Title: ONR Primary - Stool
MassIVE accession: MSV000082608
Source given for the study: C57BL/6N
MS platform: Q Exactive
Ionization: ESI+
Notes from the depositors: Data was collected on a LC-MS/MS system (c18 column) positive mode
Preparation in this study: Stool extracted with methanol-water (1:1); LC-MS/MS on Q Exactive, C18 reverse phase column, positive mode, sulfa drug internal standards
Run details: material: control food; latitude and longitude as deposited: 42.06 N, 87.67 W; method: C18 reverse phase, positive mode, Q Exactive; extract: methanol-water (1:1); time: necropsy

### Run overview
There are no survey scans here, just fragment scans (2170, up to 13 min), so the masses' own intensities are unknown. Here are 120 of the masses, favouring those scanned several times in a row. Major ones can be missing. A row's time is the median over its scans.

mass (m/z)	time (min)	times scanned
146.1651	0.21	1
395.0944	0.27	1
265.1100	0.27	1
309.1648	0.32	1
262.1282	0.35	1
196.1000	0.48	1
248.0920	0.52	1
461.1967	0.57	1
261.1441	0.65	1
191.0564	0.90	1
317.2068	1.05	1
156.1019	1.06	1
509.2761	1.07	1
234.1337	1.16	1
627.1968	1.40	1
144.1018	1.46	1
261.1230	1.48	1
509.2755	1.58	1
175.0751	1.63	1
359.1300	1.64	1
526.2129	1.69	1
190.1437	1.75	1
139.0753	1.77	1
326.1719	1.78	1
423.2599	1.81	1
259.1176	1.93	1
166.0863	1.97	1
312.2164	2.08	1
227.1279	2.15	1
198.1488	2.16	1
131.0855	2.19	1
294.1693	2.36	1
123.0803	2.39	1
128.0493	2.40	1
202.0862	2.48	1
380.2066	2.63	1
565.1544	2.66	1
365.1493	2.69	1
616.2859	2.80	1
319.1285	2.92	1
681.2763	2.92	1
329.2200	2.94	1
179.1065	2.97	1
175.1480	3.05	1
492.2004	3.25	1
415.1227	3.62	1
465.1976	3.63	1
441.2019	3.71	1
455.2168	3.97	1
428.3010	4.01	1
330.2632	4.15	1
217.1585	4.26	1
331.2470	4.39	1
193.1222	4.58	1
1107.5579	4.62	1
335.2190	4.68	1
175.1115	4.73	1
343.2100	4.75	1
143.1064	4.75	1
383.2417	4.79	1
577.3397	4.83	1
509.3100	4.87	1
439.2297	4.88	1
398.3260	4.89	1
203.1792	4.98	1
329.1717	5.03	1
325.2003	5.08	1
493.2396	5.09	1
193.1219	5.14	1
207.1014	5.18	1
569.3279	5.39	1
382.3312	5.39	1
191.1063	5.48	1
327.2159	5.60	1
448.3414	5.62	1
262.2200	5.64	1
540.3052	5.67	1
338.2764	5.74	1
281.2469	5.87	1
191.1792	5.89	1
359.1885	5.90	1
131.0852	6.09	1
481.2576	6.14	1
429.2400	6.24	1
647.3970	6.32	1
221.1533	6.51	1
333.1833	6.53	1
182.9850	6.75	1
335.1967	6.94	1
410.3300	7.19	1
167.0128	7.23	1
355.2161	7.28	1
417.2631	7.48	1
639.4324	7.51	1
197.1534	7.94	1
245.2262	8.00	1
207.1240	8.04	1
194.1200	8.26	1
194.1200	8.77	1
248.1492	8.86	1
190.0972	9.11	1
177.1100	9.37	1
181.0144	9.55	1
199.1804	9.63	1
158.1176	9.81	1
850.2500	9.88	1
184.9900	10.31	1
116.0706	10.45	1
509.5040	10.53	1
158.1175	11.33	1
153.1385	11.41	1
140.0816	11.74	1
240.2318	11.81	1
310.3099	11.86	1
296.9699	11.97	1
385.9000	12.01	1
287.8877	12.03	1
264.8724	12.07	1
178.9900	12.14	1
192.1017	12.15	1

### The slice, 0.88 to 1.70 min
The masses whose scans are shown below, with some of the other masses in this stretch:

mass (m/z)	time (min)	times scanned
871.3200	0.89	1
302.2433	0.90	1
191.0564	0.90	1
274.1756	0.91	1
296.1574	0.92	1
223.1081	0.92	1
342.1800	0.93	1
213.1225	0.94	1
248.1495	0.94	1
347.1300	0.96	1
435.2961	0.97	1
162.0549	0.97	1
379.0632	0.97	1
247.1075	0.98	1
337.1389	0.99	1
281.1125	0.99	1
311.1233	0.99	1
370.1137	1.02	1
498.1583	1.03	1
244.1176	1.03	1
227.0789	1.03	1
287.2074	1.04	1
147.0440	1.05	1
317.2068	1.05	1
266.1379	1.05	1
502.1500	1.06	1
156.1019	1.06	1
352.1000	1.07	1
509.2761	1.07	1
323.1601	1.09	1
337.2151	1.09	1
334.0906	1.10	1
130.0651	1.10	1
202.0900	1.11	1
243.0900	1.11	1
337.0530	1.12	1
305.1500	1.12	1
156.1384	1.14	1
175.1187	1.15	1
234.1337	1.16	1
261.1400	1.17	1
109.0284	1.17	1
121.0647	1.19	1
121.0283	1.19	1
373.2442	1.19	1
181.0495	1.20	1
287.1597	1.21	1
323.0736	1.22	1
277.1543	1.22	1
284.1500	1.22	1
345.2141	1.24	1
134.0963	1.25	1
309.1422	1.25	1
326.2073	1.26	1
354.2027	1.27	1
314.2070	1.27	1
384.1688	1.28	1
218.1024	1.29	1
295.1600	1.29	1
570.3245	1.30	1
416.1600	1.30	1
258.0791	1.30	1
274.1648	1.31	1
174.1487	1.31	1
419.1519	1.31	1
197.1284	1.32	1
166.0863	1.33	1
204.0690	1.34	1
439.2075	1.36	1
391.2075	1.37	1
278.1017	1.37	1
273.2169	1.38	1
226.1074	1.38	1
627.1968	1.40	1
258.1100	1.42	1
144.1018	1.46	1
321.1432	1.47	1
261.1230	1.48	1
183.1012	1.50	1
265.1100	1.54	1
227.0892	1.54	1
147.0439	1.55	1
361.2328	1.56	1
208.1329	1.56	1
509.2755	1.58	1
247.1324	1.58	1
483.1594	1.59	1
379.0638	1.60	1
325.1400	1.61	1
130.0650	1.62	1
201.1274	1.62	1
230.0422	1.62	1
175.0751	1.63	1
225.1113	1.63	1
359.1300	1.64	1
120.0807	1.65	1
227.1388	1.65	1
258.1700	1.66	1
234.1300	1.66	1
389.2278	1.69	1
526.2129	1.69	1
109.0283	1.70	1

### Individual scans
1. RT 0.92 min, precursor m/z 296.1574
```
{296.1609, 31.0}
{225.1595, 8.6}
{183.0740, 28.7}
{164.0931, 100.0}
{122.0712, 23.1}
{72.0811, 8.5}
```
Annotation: The ion is C12H23N3NaO4+. Another ion of the same compound would help confirm this.

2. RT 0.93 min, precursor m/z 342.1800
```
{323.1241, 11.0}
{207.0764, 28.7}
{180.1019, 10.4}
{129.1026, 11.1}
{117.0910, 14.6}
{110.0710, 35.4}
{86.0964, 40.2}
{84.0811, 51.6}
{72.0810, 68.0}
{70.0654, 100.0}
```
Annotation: Small ions: 129.1026 C6H13N2O+, 117.0910 C6H13O2+, 110.0710 C5H8N3+, 86.0964 C5H12N+, 84.0811 C5H10N+, 72.0810 C4H10N+, 70.0654 C4H8N+. Commonly read as 110.0710 (histidine immonium), 86.0964 (leucine or isoleucine immonium), 84.0811 (lysine or pipecolate immonium), though other structures fit. Tentative formulas, best first: C19H24N3O3+, score 0.09.

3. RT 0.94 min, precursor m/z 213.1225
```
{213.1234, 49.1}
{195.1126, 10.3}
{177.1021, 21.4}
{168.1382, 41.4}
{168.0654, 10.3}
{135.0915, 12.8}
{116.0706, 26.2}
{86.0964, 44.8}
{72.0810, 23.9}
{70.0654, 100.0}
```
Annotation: Ion C10H17N2O3+, likely [M+H]+ of C10H16N2O3; structure open.
Assigned peaks: m/z 70.0654 C4H8N+ | m/z 72.0810 C4H10N+ | m/z 86.0964 C5H12N+ | m/z 116.0706 C5H10NO2+ (loss of C5H7NO) | m/z 135.0915 C8H11N2+ (loss of C2H6O3) | m/z 168.0654 C8H10NO3+ (loss of C2H7N) | m/z 177.1021 C10H13N2O+ (loss of 2 H2O) | m/z 195.1126 C10H15N2O2+ (loss of H2O) | m/z 213.1234 precursor
Possible structures for C10H16N2O3 [M+H]+ (probability): Pro-Pro, O=C(O)C1CCCN1C(=O)C1CCCN1 (0.11) | none of these (0.89)

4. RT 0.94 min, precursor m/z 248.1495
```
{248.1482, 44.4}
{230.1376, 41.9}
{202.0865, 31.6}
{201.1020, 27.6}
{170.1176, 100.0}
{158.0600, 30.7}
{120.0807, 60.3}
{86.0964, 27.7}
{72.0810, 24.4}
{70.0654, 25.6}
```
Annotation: Tentative composition C11H22NO5+.
Assigned peaks: m/z 70.0654 C4H8N+ | m/z 72.0810 C4H10N+ | m/z 86.0964 C5H12N+ | m/z 120.0807 C8H10N+ | m/z 170.1176 C9H16NO2+ (loss of C2H6O3) | m/z 230.1376 C11H20NO4+ (loss of H2O) | m/z 248.1482 precursor

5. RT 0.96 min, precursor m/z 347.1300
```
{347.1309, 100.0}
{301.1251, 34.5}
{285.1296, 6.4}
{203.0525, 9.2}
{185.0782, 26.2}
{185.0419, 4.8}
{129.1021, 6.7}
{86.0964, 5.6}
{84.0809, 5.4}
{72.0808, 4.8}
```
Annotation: Precursor loses CH2O2 to 301.1251, C6H10O5 to 185.0782. Small ions: 129.1021 C6H13N2O+, 86.0964 C5H12N+, 84.0809 C5H10N+, 72.0808 C4H10N+. Commonly read as 86.0964 (leucine or isoleucine immonium), 84.0809 (lysine or pipecolate immonium), though other structures fit.

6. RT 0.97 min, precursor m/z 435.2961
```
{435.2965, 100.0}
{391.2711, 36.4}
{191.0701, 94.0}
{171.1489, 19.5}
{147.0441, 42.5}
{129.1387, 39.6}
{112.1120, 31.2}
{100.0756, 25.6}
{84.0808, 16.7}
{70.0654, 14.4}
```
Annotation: Small ions: 171.1489 C9H19N2O+, 129.1387 C7H17N2+, 112.1120 C7H14N+, 100.0756 C5H10NO+, 84.0808 C5H10N+, 70.0654 C4H8N+. Commonly read as 84.0808 (lysine or pipecolate immonium), 70.0654 (proline immonium), though other structures fit. Tentative formulas, best first: C23H39N4O4+, score 0.45.

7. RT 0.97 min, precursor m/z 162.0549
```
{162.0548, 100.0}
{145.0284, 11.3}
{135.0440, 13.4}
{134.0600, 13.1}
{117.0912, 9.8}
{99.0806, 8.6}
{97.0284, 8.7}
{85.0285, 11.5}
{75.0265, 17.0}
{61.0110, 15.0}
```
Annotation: The ion is C9H8NO2+.

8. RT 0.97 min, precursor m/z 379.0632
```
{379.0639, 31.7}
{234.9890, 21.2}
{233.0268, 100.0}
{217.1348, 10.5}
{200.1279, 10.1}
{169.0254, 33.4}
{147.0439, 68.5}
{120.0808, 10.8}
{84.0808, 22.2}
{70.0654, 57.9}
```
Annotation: Small ions: 120.0808 C8H10N+, 84.0808 C5H10N+, 70.0654 C4H8N+. Commonly read as 84.0808 (lysine or pipecolate immonium), 70.0654 (proline immonium), though other structures fit.

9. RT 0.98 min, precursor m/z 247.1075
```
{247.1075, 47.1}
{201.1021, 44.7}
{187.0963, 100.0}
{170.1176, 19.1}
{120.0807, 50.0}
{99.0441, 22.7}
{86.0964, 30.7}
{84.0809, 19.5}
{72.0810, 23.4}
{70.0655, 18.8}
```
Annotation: Ion C13H15N2O3+, likely [M+H]+ of C13H14N2O3; structure open.
Assigned peaks: m/z 70.0655 C4H8N+ | m/z 72.0810 C4H10N+ | m/z 84.0809 C5H10N+ | m/z 99.0441 C5H7O2+ | m/z 120.0807 C8H10N+ | m/z 201.1021 C12H13N2O+ (loss of CH2O2) | m/z 247.1075 precursor

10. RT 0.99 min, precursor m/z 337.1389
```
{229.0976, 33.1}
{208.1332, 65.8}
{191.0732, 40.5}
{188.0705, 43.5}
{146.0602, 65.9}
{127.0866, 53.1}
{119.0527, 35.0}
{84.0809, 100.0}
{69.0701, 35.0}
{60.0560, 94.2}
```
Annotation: Tentative composition C16H21N2O6+. This scan alone may not settle the call.
Assigned peaks: m/z 69.0701 C5H9+ | m/z 84.0809 C5H10N+ | m/z 127.0866 C6H11N2O+ | m/z 146.0602 C9H8NO+ | m/z 188.0705 C11H10NO2+ | m/z 191.0732 C14H9N+• | m/z 208.1332 C12H18NO2+ | m/z 229.0976 C13H13N2O2+

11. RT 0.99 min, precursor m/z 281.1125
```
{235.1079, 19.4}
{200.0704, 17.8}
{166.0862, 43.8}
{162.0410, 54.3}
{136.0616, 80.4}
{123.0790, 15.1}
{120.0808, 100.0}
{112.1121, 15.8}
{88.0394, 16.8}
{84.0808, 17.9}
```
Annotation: Tentatively Asp-Phe, NC(CC(=O)O)C(=O)NC(Cc1ccccc1)C(=O)O or a related isomer (C13H16N2O5, [M+H]+). This scan alone may not settle the call.
Assigned peaks: m/z 84.0808 C5H10N+ | m/z 88.0394 C3H6NO2+ | m/z 112.1121 C7H14N+ | m/z 120.0808 C8H10N+ | m/z 166.0862 C9H12NO2+ | m/z 200.0704 C12H10NO2+ | m/z 235.1079 C12H15N2O3+ (loss of CH2O2)

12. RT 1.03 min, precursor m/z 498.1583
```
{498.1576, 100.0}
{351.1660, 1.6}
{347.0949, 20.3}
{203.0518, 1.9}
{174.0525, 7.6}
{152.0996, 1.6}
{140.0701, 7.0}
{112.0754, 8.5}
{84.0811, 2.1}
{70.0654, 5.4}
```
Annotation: Tentative composition C20H29NNaO12+.
Assigned peaks: m/z 70.0654 C4H8N+ | m/z 84.0811 C5H10N+ | m/z 112.0754 C6H10NO+ | m/z 140.0701 C7H10NO2+ | m/z 174.0525 C8H9NNaO2+ | m/z 203.0518 C6H12NaO6+ | m/z 347.0949 C12H20NaO10+ | m/z 351.1660 C15H27O9+ | m/z 498.1576 precursor
Possible structures for C20H29NO12 [M+Na]+ (probability): CC(=O)Nc1ccc(OC2OC(CO)C(OC3OC(CO)C(O)C(O)C3O)C(O)C2O)cc1 (0.09) | NC(=O)C(OC1OC(COC2OC(CO)C(O)C(O)C2O)C(O)C(O)C1O)c1ccccc1 (0.07) | CC(=O)Nc1ccc(OC2OC(COC3OC(CO)C(O)C(O)C3O)C(O)C(O)C2O)cc1 (in silico) (0.03) | none of these (0.81)

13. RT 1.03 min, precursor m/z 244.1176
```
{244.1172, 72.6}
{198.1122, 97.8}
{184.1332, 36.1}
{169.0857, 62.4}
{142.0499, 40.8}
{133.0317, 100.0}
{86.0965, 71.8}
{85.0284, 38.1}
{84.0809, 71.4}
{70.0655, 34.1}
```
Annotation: Tentative composition C11H18NO5+. Class: Carboxylic acids and derivatives.
Assigned peaks: m/z 70.0655 C4H8N+ | m/z 84.0809 C5H10N+ | m/z 85.0284 C4H5O2+ | m/z 86.0965 C5H12N+ | m/z 142.0499 C6H8NO3+ | m/z 169.0857 C9H13O3+ (loss of C2H5NO2) | m/z 198.1122 C10H16NO3+ (loss of CH2O2) | m/z 244.1172 precursor

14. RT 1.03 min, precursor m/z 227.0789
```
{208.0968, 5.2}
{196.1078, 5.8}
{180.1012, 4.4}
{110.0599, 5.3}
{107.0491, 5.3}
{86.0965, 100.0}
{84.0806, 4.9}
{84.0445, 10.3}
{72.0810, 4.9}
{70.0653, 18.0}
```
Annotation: The ion is C11H12N2NaO2+.

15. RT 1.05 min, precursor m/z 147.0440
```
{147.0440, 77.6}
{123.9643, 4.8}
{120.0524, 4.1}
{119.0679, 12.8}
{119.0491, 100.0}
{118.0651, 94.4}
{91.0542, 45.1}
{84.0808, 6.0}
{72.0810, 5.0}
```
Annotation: Tentative composition C9H7O2+.
Assigned peaks: m/z 91.0542 C7H7+ (loss of C2O2) | m/z 119.0491 C8H7O+ (loss of CO) | m/z 147.0440 precursor

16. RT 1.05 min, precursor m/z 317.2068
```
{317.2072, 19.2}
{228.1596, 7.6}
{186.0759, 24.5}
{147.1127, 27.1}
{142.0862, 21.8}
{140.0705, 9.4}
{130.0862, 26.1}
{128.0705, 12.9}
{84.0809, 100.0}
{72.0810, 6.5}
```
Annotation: Ion C15H29N2O5+, likely [M+H]+ of C15H28N2O5; structure open.
Assigned peaks: m/z 72.0810 C4H10N+ | m/z 84.0809 C5H10N+ | m/z 128.0705 C6H10NO2+ | m/z 130.0862 C6H12NO2+ | m/z 140.0705 C7H10NO2+ | m/z 142.0862 C7H12NO2+ | m/z 147.1127 C6H15N2O2+ | m/z 186.0759 C8H12NO4+ | m/z 228.1596 C12H22NO3+ (loss of C3H7NO2) | m/z 317.2072 precursor
Possible structures for C15H28N2O5 [M+H]+ (probability): 9-[[(5S)-5-amino-5-carboxypentyl]amino]-9-oxononanoic acid, NC(CCCCNC(=O)CCCCCCCC(=O)O)C(=O)O (0.13) | 9-[[(1S)-5-amino-1-carboxypentyl]amino]-9-oxononanoic acid, NCCCCC(NC(=O)CCCCCCCC(=O)O)C(=O)O (in silico) (0.04) | none of these (0.83)

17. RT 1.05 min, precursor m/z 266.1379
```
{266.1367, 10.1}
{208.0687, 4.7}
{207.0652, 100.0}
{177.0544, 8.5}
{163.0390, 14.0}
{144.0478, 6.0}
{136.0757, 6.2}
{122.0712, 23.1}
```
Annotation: Ion C14H20NO4+, likely [M]+ of C14H20NO4; structure open.
Assigned peaks: m/z 136.0757 C8H10NO+ | m/z 163.0390 C9H7O3+ | m/z 177.0544 C10H9O3+ (loss of C4H11NO) | m/z 207.0652 C11H11O4+ (loss of C3H9N) | m/z 266.1367 precursor
Possible structures for C14H20NO4 [M]+ (probability): Caffeoylcholine, C[N+](C)(C)CCOC(=O)C=Cc1ccc(O)c(O)c1 (0.31) | none of these (0.69)

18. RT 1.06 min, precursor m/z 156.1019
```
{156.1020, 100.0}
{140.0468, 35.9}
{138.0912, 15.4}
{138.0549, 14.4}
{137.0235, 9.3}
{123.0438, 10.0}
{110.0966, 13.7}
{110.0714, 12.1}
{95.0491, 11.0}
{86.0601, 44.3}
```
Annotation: Tentative composition C8H14NO2+. Another ion of the same compound would help confirm this.
Assigned peaks: m/z 95.0491 C6H7O+ (loss of C2H7NO) | m/z 156.1020 precursor

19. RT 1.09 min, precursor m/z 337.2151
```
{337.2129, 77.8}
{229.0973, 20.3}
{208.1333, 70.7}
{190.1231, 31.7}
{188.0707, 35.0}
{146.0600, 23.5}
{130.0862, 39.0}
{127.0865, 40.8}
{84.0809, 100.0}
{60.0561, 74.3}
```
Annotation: Small ions: 130.0862 C6H12NO2+, 127.0865 C6H11N2O+, 84.0809 C5H10N+. Commonly read as 84.0809 (lysine or pipecolate immonium), though other structures fit.

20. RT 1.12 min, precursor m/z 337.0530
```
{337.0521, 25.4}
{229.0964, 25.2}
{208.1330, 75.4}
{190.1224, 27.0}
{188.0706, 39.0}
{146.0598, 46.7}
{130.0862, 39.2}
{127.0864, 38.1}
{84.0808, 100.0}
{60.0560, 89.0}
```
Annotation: Small ions: 130.0862 C6H12NO2+, 127.0864 C6H11N2O+, 84.0808 C5H10N+. Commonly read as 84.0808 (lysine or pipecolate immonium), though other structures fit.

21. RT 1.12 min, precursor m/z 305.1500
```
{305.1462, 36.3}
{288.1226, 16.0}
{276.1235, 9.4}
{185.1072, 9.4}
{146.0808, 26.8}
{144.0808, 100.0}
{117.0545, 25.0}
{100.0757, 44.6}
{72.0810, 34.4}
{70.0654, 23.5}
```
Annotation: Tentative composition C16H21N2O4+. This scan alone may not settle the call.
Assigned peaks: m/z 70.0654 C4H8N+ | m/z 72.0810 C4H10N+ | m/z 100.0757 C5H10NO+ | m/z 117.0545 C5H9O3+ | m/z 144.0808 C10H10N+ | m/z 146.0808 C6H12NO3+ | m/z 185.1072 C12H13N2+ | m/z 276.1235 C15H18NO4+ (loss of CH3N) | m/z 288.1226 C16H18NO4+ (loss of NH3) | m/z 305.1462 precursor
Possible structures (probability): NCCc1cn(C2OC(CO)C(O)C(O)C2O)c2ccccc12 as [M+H-H2O]+ (0.17) | OCC1OC(n2c3c(c4ccccc42)CCNC3)C(O)C1O as [M+H]+ (in silico) (0.07) | none of these (0.76)

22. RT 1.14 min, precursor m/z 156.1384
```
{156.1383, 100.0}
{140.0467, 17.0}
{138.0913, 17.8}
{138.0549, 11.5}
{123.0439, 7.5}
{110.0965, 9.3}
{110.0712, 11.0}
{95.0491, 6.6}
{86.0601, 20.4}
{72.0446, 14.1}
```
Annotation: Tentative composition C9H18NO+.

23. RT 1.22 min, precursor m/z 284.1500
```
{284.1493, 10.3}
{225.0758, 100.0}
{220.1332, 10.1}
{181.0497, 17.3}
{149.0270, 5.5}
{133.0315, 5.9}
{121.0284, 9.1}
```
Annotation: Tentative composition C14H22NO5+.
Assigned peaks: m/z 121.0284 C7H5O2+ | m/z 181.0497 C9H9O4+ | m/z 220.1332 C13H18NO2+ (loss of CH2O2 + H2O) | m/z 225.0758 C11H13O5+ (loss of C3H9N) | m/z 284.1493 precursor
Possible structures for C14H22NO5 [M]+ (probability): COc1cc(C(=O)OCC[N+](C)(C)C)cc(OC)c1O (in silico) (0.15) | none of these (0.85)

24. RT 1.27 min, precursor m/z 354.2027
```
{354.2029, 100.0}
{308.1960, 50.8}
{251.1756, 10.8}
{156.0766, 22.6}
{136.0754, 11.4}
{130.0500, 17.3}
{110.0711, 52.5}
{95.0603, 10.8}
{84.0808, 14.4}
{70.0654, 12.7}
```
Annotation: Ion C17H28N3O5+, likely [M+H]+ of C17H27N3O5; structure open.
Assigned peaks: m/z 70.0654 C4H8N+ | m/z 84.0808 C5H10N+ | m/z 95.0603 C5H7N2+ | m/z 110.0711 C5H8N3+ | m/z 130.0500 C5H8NO3+ | m/z 136.0754 C8H10NO+ | m/z 156.0766 C6H10N3O2+ | m/z 251.1756 C14H23N2O2+ | m/z 308.1960 C16H26N3O3+ (loss of CH2O2) | m/z 354.2029 precursor
Possible structures for C17H27N3O5 [M+H]+ (probability): O=C(O)CCCCCCCCCC(=O)NC(Cc1cnc[nH]1)C(=O)O (in silico) (0.18) | CCCCCC1OC(O)CC1n1cnc(CC(NC(C)=O)C(=O)O)c1 (0.03) | none of these (0.79)

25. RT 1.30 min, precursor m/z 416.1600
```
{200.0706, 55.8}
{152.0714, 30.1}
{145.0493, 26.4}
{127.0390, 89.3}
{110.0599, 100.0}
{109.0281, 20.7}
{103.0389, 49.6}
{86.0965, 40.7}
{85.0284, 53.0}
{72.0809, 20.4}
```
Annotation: Tentative formulas, best first: C24H22N3O4+, score 0.67. The first would be C24H21N3O4 as [M+H]+. If C24H22N3O4+: assigned product ions: 200.0706 C12H10NO2+, 152.0714 C8H10NO2+, 145.0493 C6H9O4+, 127.0390 C6H7O3+, 110.0599 C6H8NO+, 109.0281 C6H5O2+, 103.0389 C4H7O3+, 86.0965 C5H12N+, 85.0284 C4H5O2+, 72.0809 C4H10N+.

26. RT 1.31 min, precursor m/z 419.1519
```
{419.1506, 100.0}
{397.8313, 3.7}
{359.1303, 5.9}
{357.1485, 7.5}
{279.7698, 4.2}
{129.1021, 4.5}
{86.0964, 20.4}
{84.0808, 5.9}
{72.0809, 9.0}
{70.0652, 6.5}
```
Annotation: Precursor loses C2H4O2 to 359.1303. Small ions: 129.1021 C6H13N2O+, 86.0964 C5H12N+, 84.0808 C5H10N+, 72.0809 C4H10N+, 70.0652 C4H8N+. Commonly read as 86.0964 (leucine or isoleucine immonium), 84.0808 (lysine or pipecolate immonium), 70.0652 (proline immonium), though other structures fit. Tentative formulas, best first: C25H24ClN2O2+, score 0.32; C14H23N6O9+, score 0.13.

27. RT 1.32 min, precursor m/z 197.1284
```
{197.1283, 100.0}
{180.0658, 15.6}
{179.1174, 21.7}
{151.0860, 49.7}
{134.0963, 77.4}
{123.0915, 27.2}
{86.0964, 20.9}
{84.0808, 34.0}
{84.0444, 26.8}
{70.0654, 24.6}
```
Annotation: The ion is C10H17N2O2+.
Assigned peaks: m/z 70.0654 C4H8N+ | m/z 84.0444 C4H6NO+ | m/z 84.0808 C5H10N+ | m/z 86.0964 C5H12N+ | m/z 123.0915 C7H11N2+ (loss of C3H6O2) | m/z 134.0963 C9H12N+ (loss of CH5NO2) | m/z 151.0860 C8H11N2O+ (loss of C2H6O) | m/z 179.1174 C10H15N2O+ (loss of H2O) | m/z 197.1283 precursor

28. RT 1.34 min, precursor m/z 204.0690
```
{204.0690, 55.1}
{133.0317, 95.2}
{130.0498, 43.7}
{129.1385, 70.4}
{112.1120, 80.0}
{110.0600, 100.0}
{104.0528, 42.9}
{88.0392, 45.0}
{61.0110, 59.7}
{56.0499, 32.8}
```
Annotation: Tentative composition C8H14NO3S+.
Assigned peaks: m/z 56.0499 C3H6N+ | m/z 61.0110 C2H5S+ | m/z 88.0392 C3H6NO2+ | m/z 104.0528 C4H10NS+ | m/z 110.0600 C6H8NO+ (loss of C2H6O2S) | m/z 112.1120 C7H14N+ (loss of CO3S) | m/z 130.0498 C5H8NO3+ (loss of C3H6S) | m/z 133.0317 C5H9O2S+ (loss of C3H5NO) | m/z 204.0690 precursor

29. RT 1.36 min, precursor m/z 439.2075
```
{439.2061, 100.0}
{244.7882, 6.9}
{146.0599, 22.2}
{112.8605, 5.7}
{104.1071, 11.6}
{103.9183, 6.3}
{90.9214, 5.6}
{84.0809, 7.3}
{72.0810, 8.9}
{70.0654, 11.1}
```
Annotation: Small ions: 104.1071 C5H14NO+, 84.0809 C5H10N+, 72.0810 C4H10N+, 70.0654 C4H8N+. Commonly read as 104.1071 (choline), 84.0809 (lysine or pipecolate immonium), 70.0654 (proline immonium), though other structures fit. Tentative formulas, best first: C21H31N2O8+, score 0.09.

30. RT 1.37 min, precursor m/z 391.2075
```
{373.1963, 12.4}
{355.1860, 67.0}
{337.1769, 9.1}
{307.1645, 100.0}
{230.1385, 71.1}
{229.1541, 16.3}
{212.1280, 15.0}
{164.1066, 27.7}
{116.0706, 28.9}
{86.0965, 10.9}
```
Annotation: Ion C17H31N2O8+, likely [M+H]+ of C17H30N2O8; structure open.
Assigned peaks: m/z 86.0965 C5H12N+ | m/z 116.0706 C5H10NO2+ | m/z 164.1066 C10H14NO+ | m/z 212.1280 C11H18NO3+ | m/z 229.1541 C11H21N2O3+ | m/z 230.1385 C11H20NO4+ | m/z 307.1645 C16H23N2O4+ | m/z 337.1769 C17H25N2O5+ (loss of 3 H2O) | m/z 355.1860 C17H27N2O6+ (loss of 2 H2O) | m/z 373.1963 C17H29N2O7+ (loss of H2O)
Possible structures for C17H30N2O8 [M+H]+ (probability): CC(C)CC(NCC(=O)C(O)C(O)C(O)CO)C(=O)N1CCCC1C(=O)O (in silico) (0.15) | none of these (0.85)

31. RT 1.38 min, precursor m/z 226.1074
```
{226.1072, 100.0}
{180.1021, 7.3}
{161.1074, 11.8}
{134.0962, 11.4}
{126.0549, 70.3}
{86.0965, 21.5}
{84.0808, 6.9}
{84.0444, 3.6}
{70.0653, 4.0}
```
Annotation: Ion C11H16NO4+, likely [M+H]+ of C11H15NO4; structure open.
Assigned peaks: m/z 70.0653 C4H8N+ | m/z 84.0444 C4H6NO+ | m/z 84.0808 C5H10N+ | m/z 86.0965 C5H12N+ | m/z 126.0549 C6H8NO2+ | m/z 134.0962 C9H12N+ (loss of C2H4O4) | m/z 180.1021 C10H14NO2+ (loss of CH2O2) | m/z 226.1072 precursor
Possible structures for C11H15NO4 [M+H]+ (probability): 5-(3-hydroxy-2-methyl-4-oxo-1-pyridinyl)pentanoic acid, Cc1c(O)c(=O)ccn1CCCCC(=O)O (0.15) | none of these (0.85)

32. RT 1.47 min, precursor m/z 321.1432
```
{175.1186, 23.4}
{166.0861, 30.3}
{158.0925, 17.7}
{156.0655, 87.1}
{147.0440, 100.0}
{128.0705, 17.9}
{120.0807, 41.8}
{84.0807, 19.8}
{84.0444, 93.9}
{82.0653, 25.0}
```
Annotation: Small ions: 158.0925 C6H12N3O2+, 156.0655 C7H10NO3+, 128.0705 C6H10NO2+, 120.0807 C8H10N+, 84.0807 C5H10N+, 84.0444 C4H6NO+, 82.0653 C5H8N+. Commonly read as 120.0807 (phenylalanine immonium), 84.0807 (lysine or pipecolate immonium), 84.0444 (glutamate or glutamine fragment), though other structures fit. Tentative formulas, best first: C16H21N2O5+, score 0.12.

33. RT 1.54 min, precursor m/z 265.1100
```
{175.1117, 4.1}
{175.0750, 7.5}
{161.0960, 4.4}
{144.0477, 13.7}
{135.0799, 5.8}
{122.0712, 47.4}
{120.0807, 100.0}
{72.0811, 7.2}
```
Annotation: Likely Thiamine, Cc1ncc(C[n+]2csc(CCO)c2C)c(N)n1 (C12H17N4OS, [M]+).
Assigned peaks: m/z 72.0811 C4H10N+ | m/z 120.0807 C8H10N+ | m/z 122.0712 C6H8N3+ | m/z 135.0799 C9H11O+ | m/z 144.0477 C6H10NOS+
Possible structures for C12H17N4OS [M]+ (probability): Thiamine, Cc1ncc(C[n+]2csc(CCO)c2C)c(N)n1 (0.79) | none of these (0.21)

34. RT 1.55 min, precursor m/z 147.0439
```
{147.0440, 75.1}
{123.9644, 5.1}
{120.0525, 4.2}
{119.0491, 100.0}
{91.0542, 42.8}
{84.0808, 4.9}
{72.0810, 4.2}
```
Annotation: The ion is C9H7O2+.
Assigned peaks: m/z 91.0542 C7H7+ (loss of C2O2) | m/z 119.0491 C8H7O+ (loss of CO) | m/z 147.0440 precursor

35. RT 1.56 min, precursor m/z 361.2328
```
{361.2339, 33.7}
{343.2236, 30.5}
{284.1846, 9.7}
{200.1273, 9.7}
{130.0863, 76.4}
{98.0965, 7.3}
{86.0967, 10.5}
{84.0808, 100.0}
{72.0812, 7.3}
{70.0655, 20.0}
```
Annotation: Ion C17H33N2O6+, likely [M+H]+ of C17H32N2O6; structure open.
Assigned peaks: m/z 70.0655 C4H8N+ | m/z 72.0812 C4H10N+ | m/z 84.0808 C5H10N+ | m/z 86.0967 C5H12N+ | m/z 98.0965 C6H12N+ | m/z 130.0863 C6H12NO2+ | m/z 200.1273 C10H18NO3+ | m/z 284.1846 C15H26NO4+ (loss of C2H7NO2) | m/z 343.2236 C17H31N2O5+ (loss of H2O) | m/z 361.2339 precursor
Possible structures for C17H32N2O6 [M+H]+ (probability): tert-butyl 2-amino-6-(2,3-diacetyloxypropylamino)hexanoate, CC(=O)OCC(CNCCCCC(N)C(=O)OC(C)(C)C)OC(C)=O (0.11) | CN(C(=O)OC(C)(C)C)C(CCCCNC(=O)OC(C)(C)C)C(=O)O (0.03) | none of these (0.86)

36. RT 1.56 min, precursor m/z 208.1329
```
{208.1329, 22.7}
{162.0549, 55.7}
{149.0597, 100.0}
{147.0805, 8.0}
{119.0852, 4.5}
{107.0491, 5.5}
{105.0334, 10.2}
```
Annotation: The ion is C12H18NO2+.
Assigned peaks: m/z 105.0334 C7H5O+ | m/z 107.0491 C7H7O+ | m/z 119.0852 C9H11+ (loss of C3H7NO2) | m/z 147.0805 C10H11O+ (loss of C2H7NO) | m/z 149.0597 C9H9O2+ (loss of C3H9N) | m/z 208.1329 precursor

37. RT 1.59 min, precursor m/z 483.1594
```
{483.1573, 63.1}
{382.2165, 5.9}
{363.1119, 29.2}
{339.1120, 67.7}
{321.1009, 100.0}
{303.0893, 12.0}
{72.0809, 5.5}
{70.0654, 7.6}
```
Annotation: Small ions: 72.0809 C4H10N+, 70.0654 C4H8N+.

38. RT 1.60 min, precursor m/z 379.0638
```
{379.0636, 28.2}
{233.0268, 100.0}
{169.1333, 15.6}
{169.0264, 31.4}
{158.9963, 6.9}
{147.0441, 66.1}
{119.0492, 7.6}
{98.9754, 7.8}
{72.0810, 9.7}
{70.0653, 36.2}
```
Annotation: Small ions: 169.1333 C9H17N2O+, 72.0810 C4H10N+, 70.0653 C4H8N+. Commonly read as 70.0653 (proline immonium), though other structures fit.

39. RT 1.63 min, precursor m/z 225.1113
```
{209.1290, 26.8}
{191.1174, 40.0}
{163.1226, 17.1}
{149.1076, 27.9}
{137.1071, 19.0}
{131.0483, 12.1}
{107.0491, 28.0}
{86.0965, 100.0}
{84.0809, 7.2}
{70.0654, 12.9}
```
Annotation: Small ions: 149.1076 C9H13N2+, 107.0491 C7H7O+, 86.0965 C5H12N+, 84.0809 C5H10N+, 70.0654 C4H8N+. Commonly read as 86.0965 (leucine or isoleucine immonium), though other structures fit.

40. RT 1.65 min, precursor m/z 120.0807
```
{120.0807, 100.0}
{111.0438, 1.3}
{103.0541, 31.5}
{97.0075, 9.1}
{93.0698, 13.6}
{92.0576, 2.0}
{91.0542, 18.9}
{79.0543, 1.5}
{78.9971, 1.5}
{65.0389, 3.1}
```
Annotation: The ion is C8H10N+.
Assigned peaks: m/z 65.0389 C5H5+ (loss of C3H5N) | m/z 79.0543 C6H7+ (loss of C2H3N) | m/z 91.0542 C7H7+ (loss of CH3N) | m/z 93.0698 C7H9+ (loss of HCN) | m/z 103.0541 C8H7+ (loss of NH3) | m/z 120.0807 precursor

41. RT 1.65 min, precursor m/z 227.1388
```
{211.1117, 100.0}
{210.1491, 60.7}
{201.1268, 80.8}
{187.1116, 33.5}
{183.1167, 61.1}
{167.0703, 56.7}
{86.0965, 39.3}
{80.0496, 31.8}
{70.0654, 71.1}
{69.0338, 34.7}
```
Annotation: Tentative composition C11H19N2O3+. This spectrum alone may not be enough to confirm it. Some main peaks are unassigned, so the spectrum may be mixed.

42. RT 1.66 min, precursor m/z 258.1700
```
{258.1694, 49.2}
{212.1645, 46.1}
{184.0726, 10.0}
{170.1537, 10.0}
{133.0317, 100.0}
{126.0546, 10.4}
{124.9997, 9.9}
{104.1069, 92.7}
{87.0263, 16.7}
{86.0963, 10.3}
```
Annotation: Tentative composition C13H24NO4+.
Assigned peaks: m/z 86.0963 C5H12N+ | m/z 104.1069 C5H14NO+ | m/z 126.0546 C6H8NO2+ | m/z 170.1537 C10H20NO+ (loss of C3H4O3) | m/z 212.1645 C12H22NO2+ (loss of CH2O2) | m/z 258.1694 precursor

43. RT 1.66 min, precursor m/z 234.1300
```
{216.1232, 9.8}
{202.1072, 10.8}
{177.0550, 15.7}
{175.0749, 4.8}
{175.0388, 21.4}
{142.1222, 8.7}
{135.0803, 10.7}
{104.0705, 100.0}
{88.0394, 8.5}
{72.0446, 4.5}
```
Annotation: Unassigned.

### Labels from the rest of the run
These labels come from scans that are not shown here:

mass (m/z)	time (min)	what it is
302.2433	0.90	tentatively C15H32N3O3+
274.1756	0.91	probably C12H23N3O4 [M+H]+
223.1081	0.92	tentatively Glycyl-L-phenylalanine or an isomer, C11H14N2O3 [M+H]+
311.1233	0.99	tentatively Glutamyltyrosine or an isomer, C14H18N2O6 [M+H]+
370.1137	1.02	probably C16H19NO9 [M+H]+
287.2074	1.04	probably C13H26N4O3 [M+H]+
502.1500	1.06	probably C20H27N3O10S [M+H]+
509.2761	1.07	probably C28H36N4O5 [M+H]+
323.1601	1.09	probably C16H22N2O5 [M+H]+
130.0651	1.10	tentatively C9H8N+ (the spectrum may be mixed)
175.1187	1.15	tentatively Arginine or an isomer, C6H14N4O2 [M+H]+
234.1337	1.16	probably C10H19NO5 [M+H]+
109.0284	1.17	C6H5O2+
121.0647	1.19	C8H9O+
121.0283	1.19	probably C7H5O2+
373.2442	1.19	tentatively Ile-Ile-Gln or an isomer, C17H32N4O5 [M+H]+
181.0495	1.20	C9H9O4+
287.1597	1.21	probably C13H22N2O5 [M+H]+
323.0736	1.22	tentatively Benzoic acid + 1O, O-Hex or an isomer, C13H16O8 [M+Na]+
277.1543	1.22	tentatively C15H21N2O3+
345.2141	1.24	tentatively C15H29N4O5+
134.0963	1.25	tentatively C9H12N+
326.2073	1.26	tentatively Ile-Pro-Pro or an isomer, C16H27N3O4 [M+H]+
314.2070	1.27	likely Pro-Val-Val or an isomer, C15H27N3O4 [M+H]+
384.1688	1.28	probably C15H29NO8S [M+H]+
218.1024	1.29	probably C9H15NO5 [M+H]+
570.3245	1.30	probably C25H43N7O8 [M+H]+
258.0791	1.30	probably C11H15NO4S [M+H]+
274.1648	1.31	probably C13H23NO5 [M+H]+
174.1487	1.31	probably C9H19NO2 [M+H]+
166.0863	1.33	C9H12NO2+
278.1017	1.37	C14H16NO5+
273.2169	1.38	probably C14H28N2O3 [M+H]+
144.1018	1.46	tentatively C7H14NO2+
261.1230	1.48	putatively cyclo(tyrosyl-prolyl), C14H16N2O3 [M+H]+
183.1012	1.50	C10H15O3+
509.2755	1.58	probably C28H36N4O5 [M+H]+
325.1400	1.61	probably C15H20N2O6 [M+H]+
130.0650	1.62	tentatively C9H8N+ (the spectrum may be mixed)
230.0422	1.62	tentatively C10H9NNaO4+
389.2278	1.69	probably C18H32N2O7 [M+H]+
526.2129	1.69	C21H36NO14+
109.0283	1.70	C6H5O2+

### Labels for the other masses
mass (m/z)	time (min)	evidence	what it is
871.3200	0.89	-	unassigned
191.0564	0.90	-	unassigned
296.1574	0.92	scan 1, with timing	probably [M+Na]+ of the molecule that gives 274.1756 (C12H23N3O4)
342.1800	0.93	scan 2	unassigned
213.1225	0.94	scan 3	probably C10H16N2O3 [M+H]+
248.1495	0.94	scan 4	tentatively C11H22NO5+
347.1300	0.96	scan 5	unassigned
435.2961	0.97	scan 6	unassigned
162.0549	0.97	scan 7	probably C9H8NO2+
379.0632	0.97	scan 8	unassigned
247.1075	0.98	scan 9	probably C13H14N2O3 [M+H]+
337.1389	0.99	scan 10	tentatively C16H21N2O6+
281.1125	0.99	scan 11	tentatively Asp-Phe or an isomer, C13H16N2O5 [M+H]+
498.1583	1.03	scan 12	tentatively C20H29NNaO12+
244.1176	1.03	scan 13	tentatively C11H18NO5+
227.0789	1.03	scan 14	probably C11H12N2NaO2+
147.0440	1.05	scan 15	tentatively C9H7O2+
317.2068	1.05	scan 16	probably C15H28N2O5 [M+H]+
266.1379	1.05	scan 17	probably C14H20NO4 [M]+
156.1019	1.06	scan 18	tentatively C8H14NO2+
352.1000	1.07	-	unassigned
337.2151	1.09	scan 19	unassigned
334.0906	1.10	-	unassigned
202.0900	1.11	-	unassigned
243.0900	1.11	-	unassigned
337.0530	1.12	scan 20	unassigned
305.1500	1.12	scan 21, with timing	probably [M+H-H2O]+ of the molecule that gives 323.1601 (C16H22N2O5)
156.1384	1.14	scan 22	tentatively C9H18NO+
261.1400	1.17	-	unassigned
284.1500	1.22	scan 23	tentatively C14H22NO5+
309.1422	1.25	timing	probably [M+Na]+ of the molecule that gives 287.1597 (C13H22N2O5)
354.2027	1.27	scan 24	probably C17H27N3O5 [M+H]+
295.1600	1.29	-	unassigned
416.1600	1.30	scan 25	unassigned
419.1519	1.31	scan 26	unassigned
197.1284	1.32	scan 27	C10H17N2O2+
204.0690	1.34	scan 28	tentatively C8H14NO3S+
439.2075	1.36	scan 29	unassigned
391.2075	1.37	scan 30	probably C17H30N2O8 [M+H]+
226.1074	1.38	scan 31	probably C11H15NO4 [M+H]+
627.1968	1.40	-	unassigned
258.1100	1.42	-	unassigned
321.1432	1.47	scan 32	unassigned
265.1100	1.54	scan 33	likely Thiamine, C12H17N4OS [M]+
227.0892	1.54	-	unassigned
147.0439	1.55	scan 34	C9H7O2+
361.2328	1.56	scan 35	probably C17H32N2O6 [M+H]+
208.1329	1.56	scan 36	C12H18NO2+
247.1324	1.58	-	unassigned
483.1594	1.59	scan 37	unassigned
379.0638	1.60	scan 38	unassigned
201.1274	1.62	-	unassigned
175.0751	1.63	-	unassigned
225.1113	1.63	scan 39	unassigned
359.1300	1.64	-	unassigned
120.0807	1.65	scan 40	C8H10N+
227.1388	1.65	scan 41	tentatively C11H19N2O3+ (the spectrum may be mixed)
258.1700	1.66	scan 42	tentatively C13H24NO4+
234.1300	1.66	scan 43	unassigned

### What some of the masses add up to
- At 0.91 min, 2 masses probably come from one molecule, C12H23N3O4: 274.1756 [M+H]+ and 296.1574 [M+Na]+.
- At 1.09 min, 2 masses probably come from one molecule, C16H22N2O5: 323.1601 [M+H]+ and 305.1500 [M+H-H2O]+.
- At 1.21 min, 2 masses probably come from one molecule, C13H22N2O5: 287.1597 [M+H]+ and 309.1422 [M+Na]+.